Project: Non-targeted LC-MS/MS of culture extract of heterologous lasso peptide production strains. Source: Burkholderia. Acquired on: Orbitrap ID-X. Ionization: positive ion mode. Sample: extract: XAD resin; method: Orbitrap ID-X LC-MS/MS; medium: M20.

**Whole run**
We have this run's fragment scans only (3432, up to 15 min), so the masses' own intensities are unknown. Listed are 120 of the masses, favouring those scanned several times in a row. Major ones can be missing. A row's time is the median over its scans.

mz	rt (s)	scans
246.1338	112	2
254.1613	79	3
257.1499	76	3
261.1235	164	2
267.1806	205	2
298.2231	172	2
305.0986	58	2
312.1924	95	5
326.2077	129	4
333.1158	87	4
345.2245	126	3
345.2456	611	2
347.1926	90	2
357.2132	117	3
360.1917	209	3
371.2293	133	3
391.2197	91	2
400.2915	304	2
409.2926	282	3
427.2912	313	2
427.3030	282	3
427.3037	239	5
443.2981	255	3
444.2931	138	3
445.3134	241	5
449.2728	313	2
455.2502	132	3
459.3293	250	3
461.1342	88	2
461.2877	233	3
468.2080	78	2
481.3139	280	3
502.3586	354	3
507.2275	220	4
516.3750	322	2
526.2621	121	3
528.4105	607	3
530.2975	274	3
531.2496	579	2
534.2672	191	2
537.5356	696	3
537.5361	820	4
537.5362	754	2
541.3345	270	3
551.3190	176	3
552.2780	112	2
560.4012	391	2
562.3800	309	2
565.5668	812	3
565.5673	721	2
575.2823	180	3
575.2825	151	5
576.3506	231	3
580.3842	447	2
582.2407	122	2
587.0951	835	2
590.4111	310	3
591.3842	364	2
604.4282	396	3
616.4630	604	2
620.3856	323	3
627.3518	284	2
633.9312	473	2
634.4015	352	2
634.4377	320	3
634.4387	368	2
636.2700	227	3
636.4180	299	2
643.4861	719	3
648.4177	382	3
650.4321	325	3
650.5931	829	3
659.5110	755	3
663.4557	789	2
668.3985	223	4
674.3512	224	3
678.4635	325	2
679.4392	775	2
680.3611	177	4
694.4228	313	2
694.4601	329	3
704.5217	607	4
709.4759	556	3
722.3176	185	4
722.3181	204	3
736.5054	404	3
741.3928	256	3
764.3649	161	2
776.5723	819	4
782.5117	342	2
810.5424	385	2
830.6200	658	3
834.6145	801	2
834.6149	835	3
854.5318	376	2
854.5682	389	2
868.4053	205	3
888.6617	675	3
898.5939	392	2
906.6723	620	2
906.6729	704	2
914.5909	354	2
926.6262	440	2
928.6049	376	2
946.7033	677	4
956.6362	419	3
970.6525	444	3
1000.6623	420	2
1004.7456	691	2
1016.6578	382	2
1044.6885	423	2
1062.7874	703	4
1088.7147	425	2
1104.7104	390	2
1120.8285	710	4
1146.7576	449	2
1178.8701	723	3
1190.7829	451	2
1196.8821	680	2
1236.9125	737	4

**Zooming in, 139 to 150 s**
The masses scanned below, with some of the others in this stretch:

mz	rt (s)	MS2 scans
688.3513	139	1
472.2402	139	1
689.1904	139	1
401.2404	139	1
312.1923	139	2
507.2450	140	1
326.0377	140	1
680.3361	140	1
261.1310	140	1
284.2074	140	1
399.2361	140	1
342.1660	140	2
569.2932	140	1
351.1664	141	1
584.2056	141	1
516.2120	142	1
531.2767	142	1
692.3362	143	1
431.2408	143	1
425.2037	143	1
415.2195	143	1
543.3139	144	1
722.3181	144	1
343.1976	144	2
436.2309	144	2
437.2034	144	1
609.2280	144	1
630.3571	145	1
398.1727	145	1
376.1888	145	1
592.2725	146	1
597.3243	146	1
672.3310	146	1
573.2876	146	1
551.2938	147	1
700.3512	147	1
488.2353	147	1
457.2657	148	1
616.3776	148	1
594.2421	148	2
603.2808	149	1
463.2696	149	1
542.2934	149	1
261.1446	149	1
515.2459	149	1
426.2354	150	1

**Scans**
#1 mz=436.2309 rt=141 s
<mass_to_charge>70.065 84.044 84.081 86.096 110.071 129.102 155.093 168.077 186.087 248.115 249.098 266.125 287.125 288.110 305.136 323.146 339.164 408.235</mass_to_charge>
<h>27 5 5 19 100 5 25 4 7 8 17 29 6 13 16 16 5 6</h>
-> Likely formula C19H29N7O5 ([M+H]+, ion C19H30N7O5+). Confidence 0.95.
Fragment ions:
70.065: C4H8N+
84.044: C4H6NO+
84.081: C5H10N+
86.096: C5H12N+
110.071: C5H8N3+
129.102: C6H13N2O+
155.093: C6H11N4O+
186.087: C7H12N3O3+
248.115: C11H14N5O2+
249.098: C11H13N4O3+
266.125: C11H16N5O3+
287.125: C13H15N6O2+
288.110: C13H14N5O3+
305.136: C13H17N6O3+
323.146: C13H19N6O4+
408.235: C18H30N7O4+ loss of CO

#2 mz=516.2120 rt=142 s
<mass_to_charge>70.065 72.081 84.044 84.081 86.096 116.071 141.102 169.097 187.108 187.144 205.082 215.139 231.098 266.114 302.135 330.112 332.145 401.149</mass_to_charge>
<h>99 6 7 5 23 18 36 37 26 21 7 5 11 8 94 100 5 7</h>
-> Small ions: 169.097 C8H13N2O2+, 141.102 C7H13N2O+, 116.071 C5H10NO2+, 86.096 C5H12N+, 84.044 C4H6NO+, 72.081 C4H10N+, 70.065 C4H8N+.

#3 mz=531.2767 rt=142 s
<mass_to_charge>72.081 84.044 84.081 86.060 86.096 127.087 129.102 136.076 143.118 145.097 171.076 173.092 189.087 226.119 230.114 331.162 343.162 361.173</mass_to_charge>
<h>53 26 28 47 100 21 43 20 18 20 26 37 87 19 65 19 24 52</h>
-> Likely formula C22H38N6O9 ([M+H]+, ion C22H39N6O9+). Confidence 0.86. Class: Carboxylic acids and derivatives. This scan alone may not settle the call.
Fragment ions:
72.081: C4H10N+
84.044: C4H6NO+
84.081: C5H10N+
86.060: C4H8NO+
86.096: C5H12N+
127.087: C6H11N2O+
129.102: C6H13N2O+
136.076: C8H10NO+
143.118: C7H15N2O+
145.097: C6H13N2O2+
171.076: C7H11N2O3+
173.092: C7H13N2O3+
226.119: C10H16N3O3+
230.114: C9H16N3O4+
331.162: C13H23N4O6+
343.162: C14H23N4O6+

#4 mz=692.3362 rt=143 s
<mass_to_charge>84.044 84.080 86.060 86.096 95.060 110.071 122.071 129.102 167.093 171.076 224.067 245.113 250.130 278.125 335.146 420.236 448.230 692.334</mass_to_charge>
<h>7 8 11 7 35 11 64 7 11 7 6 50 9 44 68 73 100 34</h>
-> Small ions: 171.076 C7H11N2O3+, 122.071 C6H8N3+, 110.071 C5H8N3+, 95.060 C5H7N2+, 86.096 C5H12N+, 86.060 C4H8NO+, 84.080 C5H10N+, 84.044 C4H6NO+. Tentative formulas, best first: C29H50N5O14+, score 0.09.

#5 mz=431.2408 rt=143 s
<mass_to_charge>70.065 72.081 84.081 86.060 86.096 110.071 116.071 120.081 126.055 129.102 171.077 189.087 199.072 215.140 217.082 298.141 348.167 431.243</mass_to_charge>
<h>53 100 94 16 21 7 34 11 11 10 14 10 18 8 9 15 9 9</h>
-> Small ions: 171.077 C7H11N2O3+, 129.102 C6H13N2O+, 126.055 C6H8NO2+, 120.081 C8H10N+, 116.071 C5H10NO2+, 110.071 C5H8N3+, 86.096 C5H12N+, 86.060 C4H8NO+, 84.081 C5H10N+, 72.081 C4H10N+, 70.065 C4H8N+. Tentative formulas, best first: C21H31N6O4+, score 0.13.

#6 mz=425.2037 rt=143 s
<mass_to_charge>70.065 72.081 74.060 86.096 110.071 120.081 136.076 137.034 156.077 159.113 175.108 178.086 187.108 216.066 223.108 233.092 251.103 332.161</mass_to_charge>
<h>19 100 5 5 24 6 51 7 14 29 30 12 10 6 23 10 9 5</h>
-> Best ion formula, uncertain: C19H29N4O7+. Another ion of the same compound would help confirm this. Confidence 0.51.
Fragment ions:
70.065: C4H8N+
72.081: C4H10N+
74.060: C3H8NO+
86.096: C5H12N+
110.071: C5H8N3+
120.081: C8H10N+
136.076: C8H10NO+
137.034: C6H5N2O2+
156.077: C6H10N3O2+
159.113: C7H15N2O2+
175.108: C7H15N2O3+
178.086: C10H12NO2+
187.108: C8H15N2O3+
216.066: C12H10NO3+
223.108: C11H15N2O3+
233.092: C12H13N2O3+
251.103: C12H15N2O4+
332.161: C17H22N3O4+ loss of C2H7NO3

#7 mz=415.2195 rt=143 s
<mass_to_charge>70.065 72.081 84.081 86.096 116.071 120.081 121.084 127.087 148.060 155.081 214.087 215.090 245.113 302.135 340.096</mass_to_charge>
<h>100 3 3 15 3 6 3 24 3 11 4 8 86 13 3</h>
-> Likely formula C18H30N4O7 ([M+H]+, ion C18H31N4O7+). Confidence 0.99. Class: Polypeptides.
Fragment ions:
70.065: C4H8N+
86.096: C5H12N+
120.081: C8H10N+
127.087: C6H11N2O+
155.081: C7H11N2O2+
214.087: C13H12NO2+
245.113: C10H17N2O5+
302.135: C12H20N3O6+
Candidates for C18H30N4O7 [M+H]+, with the chance of each:
CC(C)CC(N)C(=O)NCC(=O)N1CCCC1C(=O)NC(CCC(=O)O)C(=O)O (in silico), p=0.06
CCC(C)C(N)C(=O)NCC(=O)N1CCCC1C(=O)NC(CCC(=O)O)C(=O)O (in silico), p=0.04
not listed, p=0.90

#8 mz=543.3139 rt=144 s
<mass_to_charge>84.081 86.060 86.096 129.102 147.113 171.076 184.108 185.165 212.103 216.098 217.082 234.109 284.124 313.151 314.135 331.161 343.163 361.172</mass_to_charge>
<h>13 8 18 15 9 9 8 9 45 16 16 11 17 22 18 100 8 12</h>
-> Likely formula C24H42N6O8 ([M+H]+, ion C24H43N6O8+). Confidence 0.98. Class: Polypeptides.
Fragment ions:
84.081: C5H10N+
86.060: C4H8NO+
86.096: C5H12N+
129.102: C6H13N2O+
147.113: C6H15N2O2+
171.076: C7H11N2O3+
184.108: C8H14N3O2+
185.165: C10H21N2O+
212.103: C9H14N3O3+
216.098: C8H14N3O4+
234.109: C8H16N3O5+
284.124: C12H18N3O5+
313.151: C13H21N4O5+
314.135: C13H20N3O6+
331.161: C13H23N4O6+
361.172: C14H25N4O7+

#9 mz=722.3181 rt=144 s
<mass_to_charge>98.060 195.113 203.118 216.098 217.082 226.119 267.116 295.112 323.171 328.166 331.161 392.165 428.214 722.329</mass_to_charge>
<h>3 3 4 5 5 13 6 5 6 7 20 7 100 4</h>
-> Best ion formula, uncertain: C32H48N7O10S+. Confidence 0.67.
Fragment ions:
203.118: C12H15N2O+
216.098: C8H14N3O4+
226.119: C10H16N3O3+
428.214: C18H30N5O7+
Candidates for C32H47N7O10S [M+H]+, with the chance of each:
CS(=O)CCC(N)C(=O)NC(Cc1ccccc1)C(=O)N1CCCC1C(=O)N1CCCC1C(=O)NC(CCC(N)=O)C(=O)NC(CO)C(=O)O (in silico), p=0.10
not listed, p=0.90

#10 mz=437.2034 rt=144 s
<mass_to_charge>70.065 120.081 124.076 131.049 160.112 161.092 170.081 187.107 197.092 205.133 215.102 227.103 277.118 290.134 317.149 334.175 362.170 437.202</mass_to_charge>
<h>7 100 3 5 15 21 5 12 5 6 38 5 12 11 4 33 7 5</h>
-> Likely formula C20H28N4O7 ([M+H]+, ion C20H29N4O7+). Confidence 0.99.
Fragment ions:
70.065: C4H8N+
120.081: C8H10N+
131.049: C9H7O+
160.112: C11H14N+
161.092: C6H13N2O3+
170.081: C8H12NO3+
187.107: C8H15N2O3+
197.092: C9H13N2O3+
205.133: C12H17N2O+
215.102: C9H15N2O4+
227.103: C10H15N2O4+
277.118: C14H17N2O4+
290.134: C11H20N3O6+
317.149: C17H21N2O4+
334.175: C17H24N3O4+
362.170: C18H24N3O5+ loss of C2H5NO2
437.202: C20H29N4O7+ (precursor)

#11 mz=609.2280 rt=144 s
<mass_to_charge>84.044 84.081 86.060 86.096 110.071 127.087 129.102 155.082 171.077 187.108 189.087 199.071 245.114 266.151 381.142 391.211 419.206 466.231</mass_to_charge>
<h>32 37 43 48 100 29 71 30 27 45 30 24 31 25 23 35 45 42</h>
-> Small ions: 171.077 C7H11N2O3+, 155.082 C7H11N2O2+, 129.102 C6H13N2O+, 127.087 C6H11N2O+, 110.071 C5H8N3+, 86.096 C5H12N+, 86.060 C4H8NO+, 84.081 C5H10N+, 84.044 C4H6NO+.

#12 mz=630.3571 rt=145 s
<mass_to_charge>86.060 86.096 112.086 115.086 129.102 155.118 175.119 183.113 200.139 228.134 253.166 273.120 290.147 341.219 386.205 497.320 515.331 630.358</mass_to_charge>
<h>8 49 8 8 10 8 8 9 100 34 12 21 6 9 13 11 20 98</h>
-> Best ion formula, uncertain: C26H48N9O9+. Confidence 0.62.
Fragment ions:
86.060: C4H8NO+
86.096: C5H12N+
112.086: C5H10N3+
115.086: C5H11N2O+
129.102: C6H13N2O+
155.118: C8H15N2O+
175.119: C6H15N4O2+
183.113: C9H15N2O2+
200.139: C9H18N3O2+
228.134: C10H18N3O3+
253.166: C12H21N4O2+
497.320: C22H41N8O5+
515.331: C22H43N8O6+
630.358: C26H48N9O9+ (precursor)

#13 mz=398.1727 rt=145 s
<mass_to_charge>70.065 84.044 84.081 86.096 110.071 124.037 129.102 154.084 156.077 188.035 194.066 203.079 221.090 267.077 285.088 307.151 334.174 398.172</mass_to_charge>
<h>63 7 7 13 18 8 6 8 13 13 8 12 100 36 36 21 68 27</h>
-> Likely formula C16H29N3O5S ([M+Na]+, ion C16H29N3NaO5S+). Confidence 0.92.
Fragment ions:
70.065: C4H8N+
84.044: C4H6NO+
84.081: C5H10N+
86.096: C5H12N+
110.071: C5H8N3+
124.037: C4H7NNaO2+
129.102: C6H13N2O+
154.084: C6H13NNaO2+
156.077: C6H10N3O2+
203.079: C9H12N2NaO2+
221.090: C9H14N2NaO3+
267.077: C10H16N2NaO3S+
285.088: C10H18N2NaO4S+
307.151: C15H24NaO5+ loss of CH5N3S
334.174: C15H25N3NaO4+ loss of CH4OS
398.172: C16H29N3NaO5S+ (precursor)
Candidates for C16H29N3O5S [M+Na]+, with the chance of each:
CC(C)CC(NC(=O)C1CCCN1C(=O)C(N)CCS(C)=O)C(=O)O (in silico), p=0.09
CCC(C)C(NC(=O)C1CCCN1C(=O)C(N)CCS(C)=O)C(=O)O (in silico), p=0.07
not listed, p=0.84

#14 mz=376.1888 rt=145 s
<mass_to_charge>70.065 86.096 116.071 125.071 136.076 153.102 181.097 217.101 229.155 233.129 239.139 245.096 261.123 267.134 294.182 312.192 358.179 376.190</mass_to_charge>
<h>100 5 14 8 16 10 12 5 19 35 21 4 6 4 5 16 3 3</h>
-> Likely formula C16H29N3O5S ([M+H]+, ion C16H30N3O5S+). Confidence 0.72.
Fragment ions:
70.065: C4H8N+
86.096: C5H12N+
116.071: C5H10NO2+
125.071: C6H9N2O+
136.076: C8H10NO+
153.102: C8H13N2O+
181.097: C9H13N2O2+
217.101: C9H17N2O2S+
229.155: C11H21N2O3+
233.129: C13H17N2O2+
239.139: C12H19N2O3+
245.096: C10H17N2O3S+
261.123: C14H17N2O3+
294.182: C15H24N3O3+
312.192: C15H26N3O4+ loss of CH4OS
376.190: C16H30N3O5S+ (precursor)

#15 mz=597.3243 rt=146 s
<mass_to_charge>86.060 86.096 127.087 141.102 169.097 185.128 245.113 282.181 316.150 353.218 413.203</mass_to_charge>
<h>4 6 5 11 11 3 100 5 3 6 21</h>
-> Small ions: 169.097 C8H13N2O2+, 141.102 C7H13N2O+, 127.087 C6H11N2O+, 86.096 C5H12N+. Tentative formulas, best first: C27H45N6O9+, score 0.19.

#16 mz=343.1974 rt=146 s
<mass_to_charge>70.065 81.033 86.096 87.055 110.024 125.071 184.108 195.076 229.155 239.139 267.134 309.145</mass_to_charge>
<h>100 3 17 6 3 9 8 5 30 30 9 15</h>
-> [M+H]+ of C15H26N4O5; a weak lead is Asn-Pro-Ile, CCC(C)C(NC(=O)C1CCCN1C(=O)C(N)CC(N)=O)C(=O)O or something close to it. Confidence 0.52.
Fragment ions:
70.065: C4H8N+
86.096: C5H12N+
87.055: C3H7N2O+
125.071: C6H9N2O+
184.108: C8H14N3O2+
195.076: C9H11N2O3+
229.155: C11H21N2O3+
239.139: C12H19N2O3+
267.134: C13H19N2O4+ loss of C2H8N2O
Candidates for C15H26N4O5 [M+H]+, with the chance of each:
Asn-Pro-Ile, CCC(C)C(NC(=O)C1CCCN1C(=O)C(N)CC(N)=O)C(=O)O, p=0.14
Asn-Pro-Leu, CC(C)CC(NC(=O)C1CCCN1C(=O)C(N)CC(N)=O)C(=O)O, p=0.08
not listed, p=0.78

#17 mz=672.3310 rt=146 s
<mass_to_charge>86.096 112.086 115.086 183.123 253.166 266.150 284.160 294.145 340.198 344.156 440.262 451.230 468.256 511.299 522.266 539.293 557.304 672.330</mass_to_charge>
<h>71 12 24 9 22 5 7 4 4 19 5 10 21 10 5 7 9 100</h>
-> Small ions: 115.086 C5H11N2O+, 112.086 C5H10N3+, 86.096 C5H12N+.

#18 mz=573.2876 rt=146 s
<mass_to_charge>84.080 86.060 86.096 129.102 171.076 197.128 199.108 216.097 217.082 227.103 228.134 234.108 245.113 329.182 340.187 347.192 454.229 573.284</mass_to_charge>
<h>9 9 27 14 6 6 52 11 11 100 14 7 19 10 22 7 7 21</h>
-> Likely formula C24H40N6O10 ([M+H]+, ion C24H41N6O10+). Confidence 0.98. Class: Polypeptides.
Fragment ions:
84.080: C5H10N+
86.060: C4H8NO+
86.096: C5H12N+
129.102: C6H13N2O+
171.076: C7H11N2O3+
197.128: C10H17N2O2+
199.108: C9H15N2O3+
216.097: C8H14N3O4+
217.082: C8H13N2O5+
227.103: C10H15N2O4+
228.134: C10H18N3O3+
234.108: C8H16N3O5+
245.113: C10H17N2O5+
340.187: C16H26N3O5+
347.192: C14H27N4O6+
454.229: C20H32N5O7+
573.284: C24H41N6O10+ (precursor)

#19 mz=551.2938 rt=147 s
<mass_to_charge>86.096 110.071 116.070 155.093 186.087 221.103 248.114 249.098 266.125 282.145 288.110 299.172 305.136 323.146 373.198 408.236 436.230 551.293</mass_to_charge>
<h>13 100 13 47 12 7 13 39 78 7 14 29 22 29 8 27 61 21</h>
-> Likely formula C24H38N8O7 ([M+H]+, ion C24H39N8O7+). Confidence 1.00. Class: Polypeptides.
Fragment ions:
86.096: C5H12N+
110.071: C5H8N3+
116.070: C5H10NO2+
155.093: C6H11N4O+
186.087: C7H12N3O3+
221.103: C10H13N4O2+
248.114: C11H14N5O2+
249.098: C11H13N4O3+
266.125: C11H16N5O3+
288.110: C13H14N5O3+
305.136: C13H17N6O3+
323.146: C13H19N6O4+
408.236: C18H30N7O4+
436.230: C19H30N7O5+
551.293: C24H39N8O7+ (precursor)
Candidates for C24H38N8O7 [M+H]+, with the chance of each:
CCC(C)C(NC(=O)CNC(=O)C(CCC(N)=O)NC(=O)C(N)Cc1cnc[nH]1)C(=O)N1CCCC1C(=O)O (in silico), p=0.07
CC(C)CC(NC(=O)CNC(=O)C(CCC(N)=O)NC(=O)C(N)Cc1cnc[nH]1)C(=O)N1CCCC1C(=O)O (in silico), p=0.05
not listed, p=0.88

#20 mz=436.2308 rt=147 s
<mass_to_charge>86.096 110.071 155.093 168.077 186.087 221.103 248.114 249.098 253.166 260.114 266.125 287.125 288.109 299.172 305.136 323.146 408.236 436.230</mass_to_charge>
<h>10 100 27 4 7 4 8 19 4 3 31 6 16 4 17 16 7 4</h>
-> Likely formula C19H29N7O5 ([M+H]+, ion C19H30N7O5+). Confidence 0.97.
Fragment ions:
86.096: C5H12N+
110.071: C5H8N3+
155.093: C6H11N4O+
186.087: C7H12N3O3+
221.103: C10H13N4O2+
248.114: C11H14N5O2+
249.098: C11H13N4O3+
253.166: C12H21N4O2+
266.125: C11H16N5O3+
287.125: C13H15N6O2+
288.109: C13H14N5O3+
305.136: C13H17N6O3+
323.146: C13H19N6O4+
408.236: C18H30N7O4+ loss of CO
436.230: C19H30N7O5+ (precursor)

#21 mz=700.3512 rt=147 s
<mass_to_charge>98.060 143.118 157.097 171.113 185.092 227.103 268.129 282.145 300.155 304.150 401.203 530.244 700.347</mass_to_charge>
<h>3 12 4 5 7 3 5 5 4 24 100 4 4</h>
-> Likely formula C15H23N3O6 ([2M+NH4]+, ion C30H50N7O12+). Another ion of the same compound would help confirm this. Confidence 0.89.
Fragment ions:
143.118: C7H15N2O+
157.097: C7H13N2O2+
171.113: C8H15N2O2+
185.092: C8H13N2O3+
700.347: C30H50N7O12+ (precursor)

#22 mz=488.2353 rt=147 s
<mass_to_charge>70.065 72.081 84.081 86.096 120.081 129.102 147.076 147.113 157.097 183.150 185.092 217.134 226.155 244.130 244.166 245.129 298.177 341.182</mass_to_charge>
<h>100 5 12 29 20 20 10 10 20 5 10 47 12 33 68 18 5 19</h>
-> Best ion formula, uncertain: C20H34N5O9+. Confidence 0.63.
Fragment ions:
70.065: C4H8N+
72.081: C4H10N+
84.081: C5H10N+
86.096: C5H12N+
120.081: C8H10N+
129.102: C6H13N2O+
147.076: C5H11N2O3+
147.113: C6H15N2O2+
157.097: C7H13N2O2+
183.150: C10H19N2O+
185.092: C8H13N2O3+
217.134: C13H17N2O+
226.155: C11H20N3O2+
244.130: C10H18N3O4+
244.166: C11H22N3O3+
245.129: C14H17N2O2+
298.177: C14H24N3O4+
341.182: C15H25N4O5+

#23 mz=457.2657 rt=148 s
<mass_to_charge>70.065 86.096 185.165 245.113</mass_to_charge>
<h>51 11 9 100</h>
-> The ion is C21H37N4O7+. Confidence 1.00.
Fragment ions:
70.065: C4H8N+
86.096: C5H12N+
185.165: C10H21N2O+
245.113: C10H17N2O5+

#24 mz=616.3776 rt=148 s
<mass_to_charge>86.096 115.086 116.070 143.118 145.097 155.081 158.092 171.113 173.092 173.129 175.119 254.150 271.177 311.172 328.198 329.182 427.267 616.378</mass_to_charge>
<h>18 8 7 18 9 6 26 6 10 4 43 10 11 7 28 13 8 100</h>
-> Small ions: 173.129 C8H17N2O2+, 173.092 C7H13N2O3+, 171.113 C8H15N2O2+, 158.092 C6H12N3O2+, 155.081 C7H11N2O2+, 145.097 C6H13N2O2+, 143.118 C7H15N2O+, 116.070 C5H10NO2+, 115.086 C5H11N2O+, 86.096 C5H12N+. Tentative formulas, best first: C26H50N9O8+, score 0.28.

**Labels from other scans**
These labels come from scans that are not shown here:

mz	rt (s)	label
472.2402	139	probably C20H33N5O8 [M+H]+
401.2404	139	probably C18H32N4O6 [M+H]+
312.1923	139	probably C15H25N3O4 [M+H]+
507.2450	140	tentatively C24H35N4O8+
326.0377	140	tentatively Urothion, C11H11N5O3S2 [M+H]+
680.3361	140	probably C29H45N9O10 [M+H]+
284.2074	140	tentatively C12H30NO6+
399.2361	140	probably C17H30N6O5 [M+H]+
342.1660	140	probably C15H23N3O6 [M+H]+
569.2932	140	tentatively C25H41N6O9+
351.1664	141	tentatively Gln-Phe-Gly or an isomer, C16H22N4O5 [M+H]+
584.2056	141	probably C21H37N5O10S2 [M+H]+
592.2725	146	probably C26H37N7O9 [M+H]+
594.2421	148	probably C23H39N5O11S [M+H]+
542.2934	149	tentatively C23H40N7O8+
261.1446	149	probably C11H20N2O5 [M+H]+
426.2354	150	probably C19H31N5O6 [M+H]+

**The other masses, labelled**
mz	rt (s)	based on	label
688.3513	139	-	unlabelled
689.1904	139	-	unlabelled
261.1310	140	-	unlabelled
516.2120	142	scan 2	unlabelled
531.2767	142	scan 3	probably C22H38N6O9 [M+H]+
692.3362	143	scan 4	unlabelled
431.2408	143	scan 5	unlabelled
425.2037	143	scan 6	tentatively C19H29N4O7+
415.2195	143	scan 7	probably C18H30N4O7 [M+H]+
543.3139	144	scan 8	probably C24H42N6O8 [M+H]+
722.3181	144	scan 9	tentatively C32H48N7O10S+
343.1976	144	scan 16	tentatively Asn-Pro-Ile or an isomer, C15H26N4O5 [M+H]+
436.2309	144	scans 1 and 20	probably C19H29N7O5 [M+H]+
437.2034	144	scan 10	probably C20H28N4O7 [M+H]+
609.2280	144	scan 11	unlabelled
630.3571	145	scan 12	tentatively C26H48N9O9+
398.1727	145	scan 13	probably C16H29N3O5S [M+Na]+
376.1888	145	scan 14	probably C16H29N3O5S [M+H]+
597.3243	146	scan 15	unlabelled
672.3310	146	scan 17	unlabelled
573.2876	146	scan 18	probably C24H40N6O10 [M+H]+
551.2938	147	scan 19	probably C24H38N8O7 [M+H]+
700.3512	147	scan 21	probably C15H23N3O6 [2M+NH4]+
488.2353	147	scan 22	tentatively C20H34N5O9+
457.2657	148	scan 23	C21H37N4O7+
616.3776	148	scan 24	unlabelled
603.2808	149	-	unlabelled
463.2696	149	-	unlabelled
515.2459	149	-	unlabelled